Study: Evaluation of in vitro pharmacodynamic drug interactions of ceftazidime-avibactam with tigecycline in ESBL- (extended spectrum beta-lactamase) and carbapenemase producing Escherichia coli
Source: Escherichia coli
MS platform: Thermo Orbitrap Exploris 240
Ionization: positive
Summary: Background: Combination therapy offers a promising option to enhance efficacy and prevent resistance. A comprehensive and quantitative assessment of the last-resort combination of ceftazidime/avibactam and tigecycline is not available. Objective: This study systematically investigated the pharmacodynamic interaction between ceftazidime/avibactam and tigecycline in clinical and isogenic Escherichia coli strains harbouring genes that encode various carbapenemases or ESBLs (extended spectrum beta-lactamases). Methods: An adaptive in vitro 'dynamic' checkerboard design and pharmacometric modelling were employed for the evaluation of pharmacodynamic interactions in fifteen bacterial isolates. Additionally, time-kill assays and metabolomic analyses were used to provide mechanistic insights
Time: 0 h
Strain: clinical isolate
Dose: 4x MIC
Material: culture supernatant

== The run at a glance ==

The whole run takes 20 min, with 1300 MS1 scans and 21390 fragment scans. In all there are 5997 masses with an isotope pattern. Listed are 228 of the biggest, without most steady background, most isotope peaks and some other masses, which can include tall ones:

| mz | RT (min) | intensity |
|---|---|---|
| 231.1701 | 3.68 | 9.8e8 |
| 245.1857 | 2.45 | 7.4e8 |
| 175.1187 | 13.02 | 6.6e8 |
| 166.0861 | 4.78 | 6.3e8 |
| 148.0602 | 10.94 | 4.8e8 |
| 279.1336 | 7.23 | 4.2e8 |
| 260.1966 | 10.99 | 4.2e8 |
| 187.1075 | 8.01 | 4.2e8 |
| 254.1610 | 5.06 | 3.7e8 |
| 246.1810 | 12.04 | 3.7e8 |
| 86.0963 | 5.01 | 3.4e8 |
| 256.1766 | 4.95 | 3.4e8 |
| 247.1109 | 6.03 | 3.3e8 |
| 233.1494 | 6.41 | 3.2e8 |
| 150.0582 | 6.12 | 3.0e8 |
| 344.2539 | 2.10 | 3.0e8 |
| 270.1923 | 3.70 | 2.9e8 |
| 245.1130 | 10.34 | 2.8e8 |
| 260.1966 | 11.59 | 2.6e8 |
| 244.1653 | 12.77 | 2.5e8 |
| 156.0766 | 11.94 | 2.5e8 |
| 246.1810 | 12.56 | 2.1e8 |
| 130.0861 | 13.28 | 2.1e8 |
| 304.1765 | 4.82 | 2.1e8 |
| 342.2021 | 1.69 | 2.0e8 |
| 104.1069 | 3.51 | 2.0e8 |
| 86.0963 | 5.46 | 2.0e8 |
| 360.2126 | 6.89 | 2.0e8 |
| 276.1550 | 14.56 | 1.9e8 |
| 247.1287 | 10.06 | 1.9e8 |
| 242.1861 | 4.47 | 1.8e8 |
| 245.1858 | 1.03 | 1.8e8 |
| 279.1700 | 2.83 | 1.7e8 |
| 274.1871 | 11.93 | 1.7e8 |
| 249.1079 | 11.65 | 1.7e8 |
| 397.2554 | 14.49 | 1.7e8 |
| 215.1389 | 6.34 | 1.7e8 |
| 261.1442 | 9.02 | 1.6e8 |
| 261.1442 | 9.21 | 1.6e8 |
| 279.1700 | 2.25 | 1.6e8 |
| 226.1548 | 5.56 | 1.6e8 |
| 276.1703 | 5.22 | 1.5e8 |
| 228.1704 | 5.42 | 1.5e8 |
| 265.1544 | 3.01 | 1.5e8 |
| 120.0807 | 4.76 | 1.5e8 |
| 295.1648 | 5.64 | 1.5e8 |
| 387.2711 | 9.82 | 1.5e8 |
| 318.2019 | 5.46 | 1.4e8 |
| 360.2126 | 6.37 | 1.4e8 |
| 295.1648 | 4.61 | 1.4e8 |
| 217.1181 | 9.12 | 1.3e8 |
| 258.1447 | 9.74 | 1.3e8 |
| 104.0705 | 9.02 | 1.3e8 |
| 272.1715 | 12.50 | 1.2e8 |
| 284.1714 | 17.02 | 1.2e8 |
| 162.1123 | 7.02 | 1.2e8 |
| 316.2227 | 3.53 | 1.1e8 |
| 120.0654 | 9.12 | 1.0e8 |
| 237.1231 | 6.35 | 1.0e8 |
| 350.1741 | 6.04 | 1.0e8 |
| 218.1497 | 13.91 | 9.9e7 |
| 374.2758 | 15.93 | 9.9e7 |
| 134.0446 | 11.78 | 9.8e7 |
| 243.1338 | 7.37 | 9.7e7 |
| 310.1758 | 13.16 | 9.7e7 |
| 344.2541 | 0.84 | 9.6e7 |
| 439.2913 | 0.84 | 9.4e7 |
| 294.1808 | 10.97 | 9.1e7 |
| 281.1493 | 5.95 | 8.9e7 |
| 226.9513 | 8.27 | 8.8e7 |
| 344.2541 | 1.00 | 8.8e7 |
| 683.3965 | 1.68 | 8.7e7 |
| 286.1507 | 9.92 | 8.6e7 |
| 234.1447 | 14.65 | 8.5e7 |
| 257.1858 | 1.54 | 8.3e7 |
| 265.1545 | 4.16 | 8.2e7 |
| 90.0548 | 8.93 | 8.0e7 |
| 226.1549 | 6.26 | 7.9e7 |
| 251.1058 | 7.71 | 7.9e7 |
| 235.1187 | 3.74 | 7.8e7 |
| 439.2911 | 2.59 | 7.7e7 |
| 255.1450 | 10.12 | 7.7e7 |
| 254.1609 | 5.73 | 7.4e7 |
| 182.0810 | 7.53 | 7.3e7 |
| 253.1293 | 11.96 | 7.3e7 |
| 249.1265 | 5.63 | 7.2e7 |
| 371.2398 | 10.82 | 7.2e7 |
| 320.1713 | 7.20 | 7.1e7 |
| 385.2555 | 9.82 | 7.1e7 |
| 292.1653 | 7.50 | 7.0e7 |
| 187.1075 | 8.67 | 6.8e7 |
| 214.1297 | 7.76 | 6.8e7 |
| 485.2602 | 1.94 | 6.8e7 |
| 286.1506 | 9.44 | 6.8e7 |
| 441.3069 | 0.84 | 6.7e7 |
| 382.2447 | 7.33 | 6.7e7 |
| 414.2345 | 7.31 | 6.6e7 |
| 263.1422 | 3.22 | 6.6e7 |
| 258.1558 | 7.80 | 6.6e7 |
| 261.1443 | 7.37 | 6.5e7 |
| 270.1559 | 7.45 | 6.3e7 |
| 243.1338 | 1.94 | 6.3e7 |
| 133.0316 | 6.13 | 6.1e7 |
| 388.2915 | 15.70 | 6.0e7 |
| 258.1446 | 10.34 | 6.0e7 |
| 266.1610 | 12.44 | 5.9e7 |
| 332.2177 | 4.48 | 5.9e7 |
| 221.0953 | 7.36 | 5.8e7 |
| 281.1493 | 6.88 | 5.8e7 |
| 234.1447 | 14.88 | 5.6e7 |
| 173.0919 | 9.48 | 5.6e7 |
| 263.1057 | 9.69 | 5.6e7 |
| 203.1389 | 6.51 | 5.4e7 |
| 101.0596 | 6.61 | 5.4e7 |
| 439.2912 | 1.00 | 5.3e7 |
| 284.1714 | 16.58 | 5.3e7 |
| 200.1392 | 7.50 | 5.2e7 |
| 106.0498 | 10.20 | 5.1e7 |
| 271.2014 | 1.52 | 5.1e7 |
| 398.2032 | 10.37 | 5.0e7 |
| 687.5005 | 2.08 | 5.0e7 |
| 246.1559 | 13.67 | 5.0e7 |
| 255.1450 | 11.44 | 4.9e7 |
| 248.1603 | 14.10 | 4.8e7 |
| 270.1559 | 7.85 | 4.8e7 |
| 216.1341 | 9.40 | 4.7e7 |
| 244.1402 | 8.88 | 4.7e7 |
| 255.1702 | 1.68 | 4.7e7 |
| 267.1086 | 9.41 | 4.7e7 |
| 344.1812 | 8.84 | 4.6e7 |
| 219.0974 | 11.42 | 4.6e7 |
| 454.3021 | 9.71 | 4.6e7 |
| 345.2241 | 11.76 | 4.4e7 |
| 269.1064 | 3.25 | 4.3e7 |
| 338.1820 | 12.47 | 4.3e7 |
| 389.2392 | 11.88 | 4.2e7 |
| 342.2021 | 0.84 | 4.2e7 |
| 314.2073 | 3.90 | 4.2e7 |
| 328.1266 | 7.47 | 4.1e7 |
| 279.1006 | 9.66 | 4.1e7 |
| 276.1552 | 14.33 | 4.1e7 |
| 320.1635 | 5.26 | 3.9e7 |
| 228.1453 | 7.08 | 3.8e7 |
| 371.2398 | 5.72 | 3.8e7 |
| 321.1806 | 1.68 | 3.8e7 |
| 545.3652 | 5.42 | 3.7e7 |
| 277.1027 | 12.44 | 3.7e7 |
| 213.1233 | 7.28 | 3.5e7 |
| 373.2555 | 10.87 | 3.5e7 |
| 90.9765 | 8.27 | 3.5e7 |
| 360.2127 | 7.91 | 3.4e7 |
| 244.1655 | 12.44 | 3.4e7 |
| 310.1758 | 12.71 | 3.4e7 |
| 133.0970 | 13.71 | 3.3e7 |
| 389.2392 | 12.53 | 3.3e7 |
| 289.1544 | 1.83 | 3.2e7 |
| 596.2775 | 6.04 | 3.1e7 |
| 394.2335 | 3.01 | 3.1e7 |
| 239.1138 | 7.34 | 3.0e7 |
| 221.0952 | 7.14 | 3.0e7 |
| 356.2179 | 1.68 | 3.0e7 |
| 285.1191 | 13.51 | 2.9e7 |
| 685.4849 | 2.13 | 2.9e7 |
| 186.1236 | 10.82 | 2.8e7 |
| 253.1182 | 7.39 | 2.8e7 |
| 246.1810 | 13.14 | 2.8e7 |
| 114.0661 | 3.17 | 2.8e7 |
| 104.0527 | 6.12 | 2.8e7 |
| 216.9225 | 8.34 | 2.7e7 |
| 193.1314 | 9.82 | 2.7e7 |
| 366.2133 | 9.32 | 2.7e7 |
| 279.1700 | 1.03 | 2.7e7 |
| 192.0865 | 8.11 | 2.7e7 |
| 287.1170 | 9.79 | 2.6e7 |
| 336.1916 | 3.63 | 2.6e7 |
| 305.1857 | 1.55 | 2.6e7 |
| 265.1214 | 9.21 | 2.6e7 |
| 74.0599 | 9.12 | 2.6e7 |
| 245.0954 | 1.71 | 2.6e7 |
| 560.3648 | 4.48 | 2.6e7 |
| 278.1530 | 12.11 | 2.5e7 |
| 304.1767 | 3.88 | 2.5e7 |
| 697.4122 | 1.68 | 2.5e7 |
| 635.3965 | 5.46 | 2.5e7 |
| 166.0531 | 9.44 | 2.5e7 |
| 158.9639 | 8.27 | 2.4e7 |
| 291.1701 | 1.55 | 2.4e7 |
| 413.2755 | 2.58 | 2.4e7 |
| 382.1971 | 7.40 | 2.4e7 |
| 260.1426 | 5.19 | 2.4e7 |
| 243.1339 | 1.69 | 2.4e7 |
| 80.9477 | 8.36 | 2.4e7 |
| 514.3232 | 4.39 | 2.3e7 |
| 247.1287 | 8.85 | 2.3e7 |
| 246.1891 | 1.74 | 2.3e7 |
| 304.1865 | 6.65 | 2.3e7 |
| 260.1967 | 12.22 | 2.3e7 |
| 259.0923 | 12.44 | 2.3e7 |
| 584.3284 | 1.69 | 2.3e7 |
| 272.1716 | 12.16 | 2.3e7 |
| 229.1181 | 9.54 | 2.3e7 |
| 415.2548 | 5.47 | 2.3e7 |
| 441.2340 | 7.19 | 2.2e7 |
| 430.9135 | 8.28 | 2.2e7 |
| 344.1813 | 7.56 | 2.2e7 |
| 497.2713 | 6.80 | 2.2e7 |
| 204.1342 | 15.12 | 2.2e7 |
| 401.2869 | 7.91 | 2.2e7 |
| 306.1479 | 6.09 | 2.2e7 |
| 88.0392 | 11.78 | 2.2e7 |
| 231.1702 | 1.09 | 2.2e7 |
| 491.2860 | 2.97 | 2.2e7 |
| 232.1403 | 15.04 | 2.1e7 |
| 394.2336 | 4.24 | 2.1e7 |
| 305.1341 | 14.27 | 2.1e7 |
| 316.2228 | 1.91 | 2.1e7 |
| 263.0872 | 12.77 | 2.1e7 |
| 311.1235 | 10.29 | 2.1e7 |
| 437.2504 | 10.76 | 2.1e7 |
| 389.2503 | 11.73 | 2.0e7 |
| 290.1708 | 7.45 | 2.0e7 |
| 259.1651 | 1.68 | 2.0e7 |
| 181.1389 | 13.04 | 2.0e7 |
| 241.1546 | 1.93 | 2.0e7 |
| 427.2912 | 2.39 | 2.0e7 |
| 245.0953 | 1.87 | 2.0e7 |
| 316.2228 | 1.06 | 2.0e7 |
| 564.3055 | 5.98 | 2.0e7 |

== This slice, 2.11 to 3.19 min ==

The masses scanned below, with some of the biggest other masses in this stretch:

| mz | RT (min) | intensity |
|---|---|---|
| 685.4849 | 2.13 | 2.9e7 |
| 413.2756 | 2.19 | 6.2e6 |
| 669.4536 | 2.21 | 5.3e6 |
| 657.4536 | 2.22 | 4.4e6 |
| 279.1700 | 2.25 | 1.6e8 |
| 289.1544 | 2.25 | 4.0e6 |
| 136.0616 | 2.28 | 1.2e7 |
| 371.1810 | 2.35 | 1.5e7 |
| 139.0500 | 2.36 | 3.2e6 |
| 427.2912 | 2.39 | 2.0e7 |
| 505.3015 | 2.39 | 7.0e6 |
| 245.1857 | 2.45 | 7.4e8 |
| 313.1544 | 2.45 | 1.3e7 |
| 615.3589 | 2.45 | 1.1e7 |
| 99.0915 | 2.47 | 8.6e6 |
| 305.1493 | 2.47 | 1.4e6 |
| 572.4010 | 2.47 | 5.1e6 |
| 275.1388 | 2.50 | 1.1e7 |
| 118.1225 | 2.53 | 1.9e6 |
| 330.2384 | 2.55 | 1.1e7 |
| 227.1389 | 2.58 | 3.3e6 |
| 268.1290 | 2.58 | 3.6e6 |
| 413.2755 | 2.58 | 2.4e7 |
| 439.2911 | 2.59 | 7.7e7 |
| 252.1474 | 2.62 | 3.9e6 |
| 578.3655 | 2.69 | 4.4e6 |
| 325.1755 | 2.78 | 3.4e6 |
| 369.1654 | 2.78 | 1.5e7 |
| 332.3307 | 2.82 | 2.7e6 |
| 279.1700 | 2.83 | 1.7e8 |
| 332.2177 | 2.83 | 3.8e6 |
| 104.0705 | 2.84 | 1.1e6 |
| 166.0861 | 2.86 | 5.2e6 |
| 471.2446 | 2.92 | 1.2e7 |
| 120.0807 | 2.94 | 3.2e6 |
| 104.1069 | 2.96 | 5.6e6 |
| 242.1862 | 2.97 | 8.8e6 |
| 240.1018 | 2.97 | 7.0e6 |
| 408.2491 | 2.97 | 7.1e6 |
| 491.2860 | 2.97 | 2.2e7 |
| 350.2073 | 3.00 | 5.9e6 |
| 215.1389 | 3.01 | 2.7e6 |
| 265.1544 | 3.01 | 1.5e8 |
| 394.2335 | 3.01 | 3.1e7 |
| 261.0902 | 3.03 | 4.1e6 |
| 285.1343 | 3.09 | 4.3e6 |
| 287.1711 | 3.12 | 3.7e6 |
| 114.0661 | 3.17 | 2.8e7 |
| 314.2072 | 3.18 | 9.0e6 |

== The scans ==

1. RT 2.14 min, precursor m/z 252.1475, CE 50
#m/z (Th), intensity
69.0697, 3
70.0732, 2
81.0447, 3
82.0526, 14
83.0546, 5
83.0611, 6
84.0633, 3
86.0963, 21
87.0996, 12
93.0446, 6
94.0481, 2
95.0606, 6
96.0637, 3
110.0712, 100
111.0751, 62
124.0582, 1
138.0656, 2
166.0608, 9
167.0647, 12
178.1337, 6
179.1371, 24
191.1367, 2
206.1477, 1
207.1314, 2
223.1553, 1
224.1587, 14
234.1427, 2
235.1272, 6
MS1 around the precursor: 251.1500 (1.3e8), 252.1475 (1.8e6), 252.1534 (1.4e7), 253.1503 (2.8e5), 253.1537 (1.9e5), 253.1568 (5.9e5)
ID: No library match. Formula: undetermined. Fragments with one fitting formula: 110.0712 C5H8N3+, 95.0606 C5H7N2+, 93.0446 C5H5N2+, 86.0963 C5H12N+. Often a marker: 110.0712 (histidine immonium), 86.0963 (leucine or isoleucine immonium); isomers are possible. The spectrum may be mixed.

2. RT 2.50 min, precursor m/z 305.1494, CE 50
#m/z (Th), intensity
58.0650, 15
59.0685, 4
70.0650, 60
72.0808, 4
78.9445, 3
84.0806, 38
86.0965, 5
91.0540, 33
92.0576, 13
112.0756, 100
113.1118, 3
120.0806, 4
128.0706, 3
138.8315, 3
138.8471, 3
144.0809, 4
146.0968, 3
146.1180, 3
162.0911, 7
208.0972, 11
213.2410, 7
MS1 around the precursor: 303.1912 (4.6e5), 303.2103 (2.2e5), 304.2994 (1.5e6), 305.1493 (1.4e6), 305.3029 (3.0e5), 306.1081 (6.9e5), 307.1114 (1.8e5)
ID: Ion C16H21N2O4+, likely [M+H]+ of C16H20N2O4; structure open.
Peak assignments:
- m/z 58.0650 C3H8N+
- m/z 70.0650 C4H8N+
- m/z 84.0806 C5H10N+
- m/z 86.0965 C5H12N+
- m/z 91.0540 C7H7+
- m/z 112.0756 C6H10NO+ loss of C10H11NO3
- m/z 120.0806 C8H10N+ loss of C8H11NO4
- m/z 144.0809 C10H10N+ loss of C6H11NO4
- m/z 162.0911 C10H12NO+ loss of C6H9NO3
- m/z 208.0972 C11H14NO3+ loss of C5H7NO

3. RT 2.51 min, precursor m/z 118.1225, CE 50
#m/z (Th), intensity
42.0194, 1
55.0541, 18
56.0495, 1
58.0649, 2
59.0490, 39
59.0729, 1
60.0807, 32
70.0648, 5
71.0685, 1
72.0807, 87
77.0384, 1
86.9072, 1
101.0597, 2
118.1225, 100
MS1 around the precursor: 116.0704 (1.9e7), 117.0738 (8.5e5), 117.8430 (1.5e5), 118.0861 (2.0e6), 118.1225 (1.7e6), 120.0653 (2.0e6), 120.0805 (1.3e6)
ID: Composition C6H16NO+; not identified further.
Peak assignments:
- m/z 55.0541 C4H7+
- m/z 59.0490 C3H7O+ loss of C3H9N
- m/z 60.0807 C3H10N+ loss of C3H6O
- m/z 70.0648 C4H8N+
- m/z 72.0807 C4H10N+ loss of C2H6O
- m/z 118.1225 precursor

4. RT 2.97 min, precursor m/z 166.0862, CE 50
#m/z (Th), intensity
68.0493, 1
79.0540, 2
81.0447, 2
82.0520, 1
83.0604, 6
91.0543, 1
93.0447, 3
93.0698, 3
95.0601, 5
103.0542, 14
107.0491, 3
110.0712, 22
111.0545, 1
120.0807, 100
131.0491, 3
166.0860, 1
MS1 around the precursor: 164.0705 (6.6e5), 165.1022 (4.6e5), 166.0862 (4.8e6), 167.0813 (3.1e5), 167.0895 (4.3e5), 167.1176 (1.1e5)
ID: Composition C9H12NO2+; not identified further. Likely class: Carboxylic acids and derivatives. May be an in-source fragment.
Peak assignments:
- m/z 103.0542 C8H7+ loss of CH5NO2
- m/z 120.0807 C8H10N+ loss of CH2O2
- m/z 166.0860 precursor

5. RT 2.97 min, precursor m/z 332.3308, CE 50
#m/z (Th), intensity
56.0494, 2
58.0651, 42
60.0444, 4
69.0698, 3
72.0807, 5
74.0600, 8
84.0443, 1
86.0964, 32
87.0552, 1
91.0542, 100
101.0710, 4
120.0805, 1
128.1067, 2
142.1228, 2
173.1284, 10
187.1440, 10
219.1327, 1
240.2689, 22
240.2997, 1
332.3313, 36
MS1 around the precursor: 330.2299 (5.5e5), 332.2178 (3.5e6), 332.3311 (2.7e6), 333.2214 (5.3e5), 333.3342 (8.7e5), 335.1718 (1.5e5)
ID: [M]+ of C23H42N: Benzyl-dimethyl-tetradecylammonium, CCCCCCCCCCCCCC[N+](C)(C)Cc1ccccc1, or an isomer much like it.
Peak assignments:
- m/z 58.0651 C3H8N+
- m/z 72.0807 C4H10N+
- m/z 86.0964 C5H12N+
- m/z 91.0542 C7H7+
- m/z 240.2689 C16H34N+ loss of C7H8
- m/z 332.3313 precursor

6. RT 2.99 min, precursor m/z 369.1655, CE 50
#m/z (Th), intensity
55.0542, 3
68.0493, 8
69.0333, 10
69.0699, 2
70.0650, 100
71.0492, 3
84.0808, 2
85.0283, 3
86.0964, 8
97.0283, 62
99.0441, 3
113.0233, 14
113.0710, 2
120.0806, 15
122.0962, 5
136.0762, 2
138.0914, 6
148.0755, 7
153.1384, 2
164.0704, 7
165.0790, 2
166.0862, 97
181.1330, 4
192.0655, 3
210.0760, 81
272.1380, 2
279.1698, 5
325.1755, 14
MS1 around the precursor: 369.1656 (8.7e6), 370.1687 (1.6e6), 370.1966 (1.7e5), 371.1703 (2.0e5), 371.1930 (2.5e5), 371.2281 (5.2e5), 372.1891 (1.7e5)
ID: Ion C17H25N2O7+, likely [M+H]+ of C17H24N2O7; structure open. Likely class: Carboxylic acids and derivatives.
Peak assignments:
- m/z 68.0493 C4H6N+
- m/z 69.0333 C4H5O+
- m/z 70.0650 C4H8N+
- m/z 86.0964 C5H12N+
- m/z 97.0283 C5H5O2+
- m/z 113.0233 C5H5O3+
- m/z 120.0806 C8H10N+
- m/z 122.0962 C8H12N+
- m/z 138.0914 C8H12NO+
- m/z 148.0755 C9H10NO+
- m/z 164.0704 C9H10NO2+
- m/z 166.0862 C9H12NO2+
- m/z 210.0760 C10H12NO4+ loss of C7H13NO3
- m/z 279.1698 C15H23N2O3+ loss of C2H2O4
- m/z 325.1755 C16H25N2O5+ loss of CO2

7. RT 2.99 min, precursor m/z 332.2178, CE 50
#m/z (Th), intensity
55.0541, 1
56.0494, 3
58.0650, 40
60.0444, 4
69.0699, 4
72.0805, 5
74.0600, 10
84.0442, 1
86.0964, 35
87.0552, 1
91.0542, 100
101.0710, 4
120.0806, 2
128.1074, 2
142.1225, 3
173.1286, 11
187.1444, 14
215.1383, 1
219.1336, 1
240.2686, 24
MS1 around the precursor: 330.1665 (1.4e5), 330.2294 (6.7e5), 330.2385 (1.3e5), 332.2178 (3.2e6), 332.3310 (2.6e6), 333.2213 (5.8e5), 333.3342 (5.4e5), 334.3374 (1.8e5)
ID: Ion C15H30N3O5+, likely [M+H]+ of C15H29N3O5; structure open.
Ranked candidates for C15H29N3O5 [M+H]+:
- Ile-Thr-Val, CCC(C)C(N)C(=O)NC(C(=O)NC(C(=O)O)C(C)C)C(C)O 0.50
- Leu-Thr-Val, CC(C)CC(N)C(=O)NC(C(=O)NC(C(=O)O)C(C)C)C(C)O 0.08
- not listed 0.42
Peak assignments:
- m/z 58.0650 C3H8N+
- m/z 60.0444 C2H6NO+
- m/z 72.0805 C4H10N+
- m/z 74.0600 C3H8NO+
- m/z 86.0964 C5H12N+
- m/z 91.0542 C7H7+
- m/z 173.1286 C8H17N2O2+ loss of C7H13NO3
- m/z 187.1444 C9H19N2O2+ loss of C6H11NO3

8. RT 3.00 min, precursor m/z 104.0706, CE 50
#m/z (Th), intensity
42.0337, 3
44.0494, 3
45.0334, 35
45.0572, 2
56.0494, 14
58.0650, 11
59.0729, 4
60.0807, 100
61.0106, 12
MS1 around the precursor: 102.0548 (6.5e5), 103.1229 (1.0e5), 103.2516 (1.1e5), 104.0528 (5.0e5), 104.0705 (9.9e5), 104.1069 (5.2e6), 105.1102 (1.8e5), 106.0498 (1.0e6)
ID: Ion C4H10NO2+, likely [M+H]+ of C4H9NO2; structure open.
Ranked candidates:
- 3-aminoisobutanoic acid, CC(CN)C(=O)O as [M+H]+ 0.10
- carboxy(trimethyl)azanium, C[N+](C)(C)C(=O)O as [M]+ 0.06
- gamma-Aminobutyric acid, NCCCC(=O)O as [M+H]+ 0.04
- not listed 0.80
Peak assignments:
- m/z 45.0334 C2H5O+ loss of C2H5NO
- m/z 56.0494 C3H6N+ loss of CH4O2
- m/z 58.0650 C3H8N+ loss of CH2O2
- m/z 60.0807 C3H10N+ loss of CO2

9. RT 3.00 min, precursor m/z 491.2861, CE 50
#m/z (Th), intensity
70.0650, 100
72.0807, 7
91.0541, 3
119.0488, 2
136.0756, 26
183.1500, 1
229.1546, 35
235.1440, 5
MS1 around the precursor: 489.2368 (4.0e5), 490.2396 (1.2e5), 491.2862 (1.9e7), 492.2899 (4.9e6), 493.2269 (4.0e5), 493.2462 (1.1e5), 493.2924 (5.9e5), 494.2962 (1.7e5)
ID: Composition C25H39N4O6+; not identified further.
Peak assignments:
- m/z 70.0650 C4H8N+
- m/z 72.0807 C4H10N+
- m/z 136.0756 C8H10NO+
- m/z 229.1546 C11H21N2O3+
- m/z 235.1440 C13H19N2O2+

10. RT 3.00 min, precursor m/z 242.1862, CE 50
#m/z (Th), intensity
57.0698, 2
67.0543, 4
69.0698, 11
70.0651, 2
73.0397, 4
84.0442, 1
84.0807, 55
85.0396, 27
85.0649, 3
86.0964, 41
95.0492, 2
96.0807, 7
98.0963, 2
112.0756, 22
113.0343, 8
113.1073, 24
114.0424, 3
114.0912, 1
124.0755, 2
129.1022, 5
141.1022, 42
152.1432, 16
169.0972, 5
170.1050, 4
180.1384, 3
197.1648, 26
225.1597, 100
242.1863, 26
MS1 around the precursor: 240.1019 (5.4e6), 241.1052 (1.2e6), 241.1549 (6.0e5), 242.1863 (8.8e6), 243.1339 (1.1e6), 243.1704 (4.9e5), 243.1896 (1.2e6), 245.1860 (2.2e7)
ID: Ion C12H24N3O2+, likely [M+H]+ of C12H23N3O2; structure open.
Ranked candidates for C12H23N3O2 [M+H]+:
- 3-(4-aminobutyl)-6-(2-methylpropyl)piperazine-2,5-dione, CC(C)CC1NC(=O)C(CCCCN)NC1=O 0.34
- 3-(4-aminobutyl)-6-[(2S)-butan-2-yl]piperazine-2,5-dione, CCC(C)C1NC(=O)C(CCCCN)NC1=O (in silico) 0.12
- not listed 0.54
Peak assignments:
- m/z 67.0543 C5H7+ loss of C7H17N3O2
- m/z 69.0698 C5H9+ loss of C7H15N3O2
- m/z 73.0397 C2H5N2O+ loss of C10H19NO
- m/z 84.0807 C5H10N+ loss of C7H14N2O2
- m/z 85.0396 C3H5N2O+ loss of C9H19NO
- m/z 86.0964 C5H12N+ loss of C7H12N2O2
- m/z 96.0807 C6H10N+ loss of C6H14N2O2
- m/z 112.0756 C6H10NO+ loss of C6H14N2O
- m/z 113.0343 C4H5N2O2+ loss of C8H19N
- m/z 113.1073 C6H13N2+ loss of C6H11NO2
- m/z 129.1022 C6H13N2O+ loss of C6H11NO
- m/z 141.1022 C7H13N2O+ loss of C5H11NO
- m/z 152.1432 C10H18N+ loss of C2H6N2O2
- m/z 169.0972 C8H13N2O2+ loss of C4H11N
- m/z 197.1648 C11H21N2O+ loss of CH3NO
- m/z 225.1597 C12H21N2O2+ loss of NH3
- m/z 242.1863 precursor

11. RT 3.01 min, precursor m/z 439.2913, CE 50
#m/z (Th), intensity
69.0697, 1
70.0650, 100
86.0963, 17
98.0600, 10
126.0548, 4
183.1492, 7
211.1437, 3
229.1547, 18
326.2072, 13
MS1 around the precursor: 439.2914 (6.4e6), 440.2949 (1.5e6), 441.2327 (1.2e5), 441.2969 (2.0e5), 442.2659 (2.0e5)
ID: Ion C22H39N4O5+, likely [M+H]+ of C22H38N4O5; structure open.
Ranked candidates for C22H38N4O5 [M+H]+:
- CC(C)CC(N)C(=O)N1CCCC1C(=O)N1CCCC1C(=O)NC(CC(C)C)C(=O)O 0.04
- CCC(C)C(NC(=O)C1CCCN1C(=O)C1CCCN1C(=O)C(N)CC(C)C)C(=O)O (in silico) 0.04
- CCC(C)C(N)C(=O)N1CCCC1C(=O)N1CCCC1C(=O)NC(C(=O)O)C(C)CC (in silico) 0.03
- CCC(C)C(N)C(=O)N1CCCC1C(=O)N1CCCC1C(=O)NC(CC(C)C)C(=O)O (in silico) 0.03
- not listed 0.86
Peak assignments:
- m/z 70.0650 C4H8N+
- m/z 86.0963 C5H12N+
- m/z 98.0600 C5H8NO+
- m/z 183.1492 C10H19N2O+
- m/z 229.1547 C11H21N2O3+
- m/z 326.2072 C16H28N3O4+ loss of C6H11NO

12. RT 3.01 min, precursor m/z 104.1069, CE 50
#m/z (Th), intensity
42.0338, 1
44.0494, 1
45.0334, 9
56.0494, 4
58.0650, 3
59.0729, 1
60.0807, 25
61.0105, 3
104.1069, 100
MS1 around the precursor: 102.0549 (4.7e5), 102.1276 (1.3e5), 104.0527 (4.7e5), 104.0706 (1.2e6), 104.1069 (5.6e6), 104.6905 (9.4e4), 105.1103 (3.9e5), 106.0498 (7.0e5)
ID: C5H14NO, seen as [M]+. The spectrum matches Choline, C[N+](C)(C)CCO (MSI level 2).
Peak assignments:
- m/z 44.0494 C2H6N+ loss of C3H8O
- m/z 45.0334 C2H5O+ loss of C3H9N
- m/z 58.0650 C3H8N+ dimethyliminium
- m/z 60.0807 C3H10N+ protonated trimethylamine
- m/z 104.1069 precursor

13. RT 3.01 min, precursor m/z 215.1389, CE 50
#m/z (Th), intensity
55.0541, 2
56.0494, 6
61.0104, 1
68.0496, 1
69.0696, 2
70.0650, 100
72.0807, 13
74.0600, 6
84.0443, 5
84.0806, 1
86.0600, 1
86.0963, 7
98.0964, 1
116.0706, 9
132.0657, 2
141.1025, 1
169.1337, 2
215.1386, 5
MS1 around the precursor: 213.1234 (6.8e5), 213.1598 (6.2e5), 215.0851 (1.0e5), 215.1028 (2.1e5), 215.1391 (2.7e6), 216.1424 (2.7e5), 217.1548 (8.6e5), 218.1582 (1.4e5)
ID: [M+H]+ of H-Pro-Val-OH (C10H18N2O3); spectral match. CC(C)C(NC(=O)C1CCCN1)C(=O)O.
Peak assignments:
- m/z 55.0541 C4H7+ loss of C6H12N2O3
- m/z 69.0696 C5H9+ loss of C5H10N2O3
- m/z 70.0650 C4H8N+ pyrrolinium (proline/pyrrolidine immonium)
- m/z 72.0807 C4H10N+ valine immonium
- m/z 74.0600 C3H8NO+ loss of C7H11NO2
- m/z 84.0443 C4H6NO+ loss of C6H13NO2
- m/z 84.0806 C5H10N+ loss of C5H9NO3
- m/z 86.0963 C5H12N+ loss of C5H7NO3
- m/z 116.0706 C5H10NO2+ (*NC(C(=O)O)C(C)C)
- m/z 169.1337 C9H17N2O+ loss of CH2O2
- m/z 215.1386 precursor

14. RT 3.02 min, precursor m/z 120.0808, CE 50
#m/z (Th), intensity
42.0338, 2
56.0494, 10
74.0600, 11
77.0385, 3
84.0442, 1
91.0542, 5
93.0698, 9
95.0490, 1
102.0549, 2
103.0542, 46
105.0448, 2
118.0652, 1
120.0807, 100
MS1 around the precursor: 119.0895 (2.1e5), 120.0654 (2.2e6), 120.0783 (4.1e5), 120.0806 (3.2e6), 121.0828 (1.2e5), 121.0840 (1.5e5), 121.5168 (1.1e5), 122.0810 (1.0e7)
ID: Composition C8H10N+; not identified further.
Peak assignments:
- m/z 42.0338 C2H4N+ loss of C6H6
- m/z 56.0494 C3H6N+ loss of C5H4
- m/z 77.0385 C6H5+ loss of C2H5N
- m/z 91.0542 C7H7+ loss of CH3N
- m/z 93.0698 C7H9+ loss of HCN
- m/z 103.0542 C8H7+ loss of NH3
- m/z 120.0807 precursor

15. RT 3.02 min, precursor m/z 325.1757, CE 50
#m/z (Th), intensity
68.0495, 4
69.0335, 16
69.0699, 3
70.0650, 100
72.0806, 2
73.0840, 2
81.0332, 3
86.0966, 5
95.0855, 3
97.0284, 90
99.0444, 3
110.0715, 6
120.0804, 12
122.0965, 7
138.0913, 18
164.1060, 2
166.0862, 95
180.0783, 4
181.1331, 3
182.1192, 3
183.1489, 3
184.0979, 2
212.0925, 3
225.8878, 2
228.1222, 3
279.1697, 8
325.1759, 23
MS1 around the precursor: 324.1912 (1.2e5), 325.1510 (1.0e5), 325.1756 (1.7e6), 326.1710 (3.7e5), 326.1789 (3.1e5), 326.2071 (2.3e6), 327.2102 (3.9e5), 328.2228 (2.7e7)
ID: Elutes with scan 6, which has this ion among its fragments, so it may be a piece formed before the scan. From this scan alone: Ion C16H25N2O5+, likely [M+H]+ of C16H24N2O5; structure open.
Peak assignments:
- m/z 68.0495 C4H6N+
- m/z 69.0335 C4H5O+
- m/z 70.0650 C4H8N+
- m/z 86.0966 C5H12N+
- m/z 97.0284 C5H5O2+
- m/z 120.0804 C8H10N+
- m/z 122.0965 C8H12N+
- m/z 138.0913 C8H12NO+ loss of C8H13NO4
- m/z 166.0862 C9H12NO2+ loss of C7H13NO3
- m/z 279.1697 C15H23N2O3+ loss of CH2O2
- m/z 325.1759 precursor

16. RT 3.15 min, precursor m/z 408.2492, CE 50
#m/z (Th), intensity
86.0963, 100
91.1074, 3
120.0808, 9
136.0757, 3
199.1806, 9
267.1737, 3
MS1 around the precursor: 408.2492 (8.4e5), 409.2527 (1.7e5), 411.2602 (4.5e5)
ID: Ion C21H34N3O5+, likely [M+H]+ of C21H33N3O5; structure open.
Ranked candidates for C21H33N3O5 [M+H]+:
- Leu-Leu-Tyr, CC(C)CC(N)C(=O)NC(CC(C)C)C(=O)NC(Cc1ccc(O)cc1)C(=O)O 0.16
- Ile-Leu-Tyr, CCC(C)C(N)C(=O)NC(CC(C)C)C(=O)NC(Cc1ccc(O)cc1)C(=O)O 0.09
- Leu-Ile-Tyr, CCC(C)C(NC(=O)C(N)CC(C)C)C(=O)NC(Cc1ccc(O)cc1)C(=O)O 0.06
- Ile-Ile-Tyr, CCC(C)C(N)C(=O)NC(C(=O)NC(Cc1ccc(O)cc1)C(=O)O)C(C)CC 0.04
- not listed 0.65
Peak assignments:
- m/z 86.0963 C5H12N+
- m/z 120.0808 C8H10N+
- m/z 199.1806 C11H23N2O+

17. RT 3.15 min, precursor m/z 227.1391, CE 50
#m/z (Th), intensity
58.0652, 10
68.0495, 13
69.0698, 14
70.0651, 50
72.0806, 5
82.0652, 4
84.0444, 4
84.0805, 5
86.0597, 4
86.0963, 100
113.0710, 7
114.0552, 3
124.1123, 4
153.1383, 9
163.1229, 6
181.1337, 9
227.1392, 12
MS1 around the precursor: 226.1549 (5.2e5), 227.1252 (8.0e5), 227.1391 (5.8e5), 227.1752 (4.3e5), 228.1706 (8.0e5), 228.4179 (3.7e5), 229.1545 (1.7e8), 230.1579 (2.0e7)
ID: Ion C11H19N2O3+, likely [M+H]+ of C11H18N2O3; structure open. The spectrum may be mixed.
Ranked candidates for C11H18N2O3 [M+H]+:
- CCC(C)C1NC(=O)C2C(O)CCN2C1=O 0.08
- CCC(C)C1NC(=O)C2CCC(O)N2C1=O 0.05
- cyclo(2-Hydroxy-Pro-Leu), CC(C)CC1NC(=O)C2(O)CCCN2C1=O 0.04
- Staphyloamide A, CCC(C)C1NC(=O)C2(O)CCCN2C1=O 0.04
- CC(C)CC1NC(=O)C2C(O)CCN2C1=O 0.03
- not listed 0.76
Peak assignments:
- m/z 58.0652 C3H8N+ loss of C8H11NO3
- m/z 68.0495 C4H6N+ loss of C7H13NO3
- m/z 69.0698 C5H9+ loss of C6H10N2O3
- m/z 70.0651 C4H8N+ loss of C7H11NO3
- m/z 72.0806 C4H10N+ loss of C7H9NO3
- m/z 82.0652 C5H8N+ loss of C6H11NO3
- m/z 84.0805 C5H10N+ loss of C6H9NO3
- m/z 86.0597 C4H8NO+ loss of C7H11NO2
- m/z 86.0963 C5H12N+ loss of C6H7NO3
- m/z 113.0710 C5H9N2O+ loss of C6H10O2
- m/z 153.1383 C9H17N2+ loss of C2H2O3
- m/z 163.1229 C10H15N2+ loss of CH2O2 + H2O
- m/z 181.1337 C10H17N2O+ loss of CH2O2
- m/z 227.1392 precursor

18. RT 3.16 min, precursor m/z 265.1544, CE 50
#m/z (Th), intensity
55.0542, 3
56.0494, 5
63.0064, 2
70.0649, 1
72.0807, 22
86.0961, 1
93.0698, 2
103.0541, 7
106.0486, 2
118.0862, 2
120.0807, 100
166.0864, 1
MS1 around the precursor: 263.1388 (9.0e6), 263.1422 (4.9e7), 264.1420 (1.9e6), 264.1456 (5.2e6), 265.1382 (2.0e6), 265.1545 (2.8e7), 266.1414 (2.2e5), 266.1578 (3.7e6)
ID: Likely Phenylalanylvaline, CC(C)C(NC(=O)C(N)Cc1ccccc1)C(=O)O or a close isomer (C14H20N2O3, [M+H]+).
Peak assignments:
- m/z 56.0494 C3H6N+
- m/z 72.0807 C4H10N+ loss of C10H11NO3
- m/z 103.0541 C8H7+ loss of C6H14N2O3
- m/z 120.0807 C8H10N+ loss of C6H11NO3

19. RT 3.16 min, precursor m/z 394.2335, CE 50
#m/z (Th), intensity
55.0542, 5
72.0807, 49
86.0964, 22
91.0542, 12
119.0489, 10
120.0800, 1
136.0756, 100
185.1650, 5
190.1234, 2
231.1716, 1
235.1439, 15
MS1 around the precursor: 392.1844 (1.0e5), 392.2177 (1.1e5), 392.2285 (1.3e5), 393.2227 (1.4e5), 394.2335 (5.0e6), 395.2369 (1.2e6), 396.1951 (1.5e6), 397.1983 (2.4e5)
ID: [M+H]+ of C20H31N3O5; a weak lead is Tyr-Val-Leu, CC(C)CC(NC(=O)C(NC(=O)C(N)Cc1ccc(O)cc1)C(C)C)C(=O)O or something close to it.
Ranked candidates for C20H31N3O5 [M+H]+:
- Tyr-Val-Leu, CC(C)CC(NC(=O)C(NC(=O)C(N)Cc1ccc(O)cc1)C(C)C)C(=O)O 0.25
- Tyr-Val-Ile, CCC(C)C(NC(=O)C(NC(=O)C(N)Cc1ccc(O)cc1)C(C)C)C(=O)O 0.07
- not listed 0.68
Peak assignments:
- m/z 55.0542 C4H7+
- m/z 72.0807 C4H10N+
- m/z 86.0964 C5H12N+
- m/z 91.0542 C7H7+
- m/z 119.0489 C8H7O+
- m/z 136.0756 C8H10NO+
- m/z 185.1650 C10H21N2O+
- m/z 235.1439 C13H19N2O2+ loss of C7H13NO3

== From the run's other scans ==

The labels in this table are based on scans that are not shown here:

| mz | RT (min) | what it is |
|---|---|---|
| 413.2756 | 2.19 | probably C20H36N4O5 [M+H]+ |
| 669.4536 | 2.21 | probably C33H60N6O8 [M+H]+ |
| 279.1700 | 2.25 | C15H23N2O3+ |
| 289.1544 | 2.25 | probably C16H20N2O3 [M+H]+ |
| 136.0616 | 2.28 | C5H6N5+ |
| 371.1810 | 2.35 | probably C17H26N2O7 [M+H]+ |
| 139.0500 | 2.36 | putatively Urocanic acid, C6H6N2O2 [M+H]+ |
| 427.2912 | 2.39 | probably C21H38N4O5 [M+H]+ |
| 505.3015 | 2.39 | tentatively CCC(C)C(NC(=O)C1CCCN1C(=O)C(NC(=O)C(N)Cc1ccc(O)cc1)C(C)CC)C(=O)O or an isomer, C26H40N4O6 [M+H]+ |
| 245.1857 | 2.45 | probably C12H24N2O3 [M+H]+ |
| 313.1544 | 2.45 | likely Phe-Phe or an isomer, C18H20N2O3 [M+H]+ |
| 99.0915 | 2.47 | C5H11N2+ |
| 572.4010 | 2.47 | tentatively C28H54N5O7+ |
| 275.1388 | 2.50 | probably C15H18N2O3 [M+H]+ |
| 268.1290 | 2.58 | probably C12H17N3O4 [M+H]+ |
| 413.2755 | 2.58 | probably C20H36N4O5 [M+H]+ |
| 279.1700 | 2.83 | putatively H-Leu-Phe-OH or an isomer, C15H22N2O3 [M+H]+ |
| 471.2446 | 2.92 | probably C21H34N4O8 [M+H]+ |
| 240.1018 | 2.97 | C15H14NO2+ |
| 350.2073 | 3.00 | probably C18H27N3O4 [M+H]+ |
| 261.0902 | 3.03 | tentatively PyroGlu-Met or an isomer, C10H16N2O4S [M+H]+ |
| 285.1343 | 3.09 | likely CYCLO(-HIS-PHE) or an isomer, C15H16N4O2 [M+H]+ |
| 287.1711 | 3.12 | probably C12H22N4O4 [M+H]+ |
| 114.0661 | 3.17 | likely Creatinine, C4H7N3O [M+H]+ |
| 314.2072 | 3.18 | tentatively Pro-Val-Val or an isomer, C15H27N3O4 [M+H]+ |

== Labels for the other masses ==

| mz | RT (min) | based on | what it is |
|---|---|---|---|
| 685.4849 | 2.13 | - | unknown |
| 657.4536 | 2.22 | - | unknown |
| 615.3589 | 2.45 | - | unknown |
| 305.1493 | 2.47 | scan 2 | probably C16H20N2O4 [M+H]+ |
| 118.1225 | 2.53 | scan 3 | C6H16NO+ |
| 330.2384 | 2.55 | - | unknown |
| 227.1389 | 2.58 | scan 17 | probably C11H18N2O3 [M+H]+ (the spectrum may be mixed) |
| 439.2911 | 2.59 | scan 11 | probably C22H38N4O5 [M+H]+ |
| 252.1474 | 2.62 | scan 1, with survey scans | probably an isotope peak of 251.1500 |
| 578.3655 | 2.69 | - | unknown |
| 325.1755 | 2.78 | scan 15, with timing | C16H25N2O5+, probably an in-source fragment of the molecule that gives 369.1654 (C17H24N2O7) |
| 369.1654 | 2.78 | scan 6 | probably C17H24N2O7 [M+H]+ |
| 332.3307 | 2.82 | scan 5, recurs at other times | Benzyl-dimethyl-tetradecylammonium or an isomer, C23H42N [M]+, usually a lab contaminant (perhaps background, or a peak's tail) |
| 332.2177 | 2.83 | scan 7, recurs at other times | probably C15H29N3O5 [M+H]+ (perhaps background, or a peak's tail) |
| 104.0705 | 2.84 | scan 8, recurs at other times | probably C4H9NO2 [M+H]+ (perhaps background, or a peak's tail) |
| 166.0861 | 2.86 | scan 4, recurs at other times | C9H12NO2+ (perhaps background, or a peak's tail) |
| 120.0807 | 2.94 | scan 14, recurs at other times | C8H10N+ (perhaps background, or a peak's tail) |
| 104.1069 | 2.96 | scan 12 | putatively Choline, C5H14NO [M]+ |
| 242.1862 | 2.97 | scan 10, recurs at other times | probably C12H23N3O2 [M+H]+ (perhaps background, or a peak's tail) |
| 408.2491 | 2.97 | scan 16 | probably C21H33N3O5 [M+H]+ |
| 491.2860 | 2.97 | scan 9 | C25H39N4O6+ |
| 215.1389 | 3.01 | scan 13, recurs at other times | putatively H-Pro-Val-OH, C10H18N2O3 [M+H]+ (perhaps background, or a peak's tail) |
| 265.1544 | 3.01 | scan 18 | likely Phenylalanylvaline or an isomer, C14H20N2O3 [M+H]+ |
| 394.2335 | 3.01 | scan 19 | tentatively Tyr-Val-Leu or an isomer, C20H31N3O5 [M+H]+ |

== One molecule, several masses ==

- At 2.78 min, 2 masses probably come from one molecule, C17H24N2O7: 369.1654 [M+H]+ and 325.1755 fragment.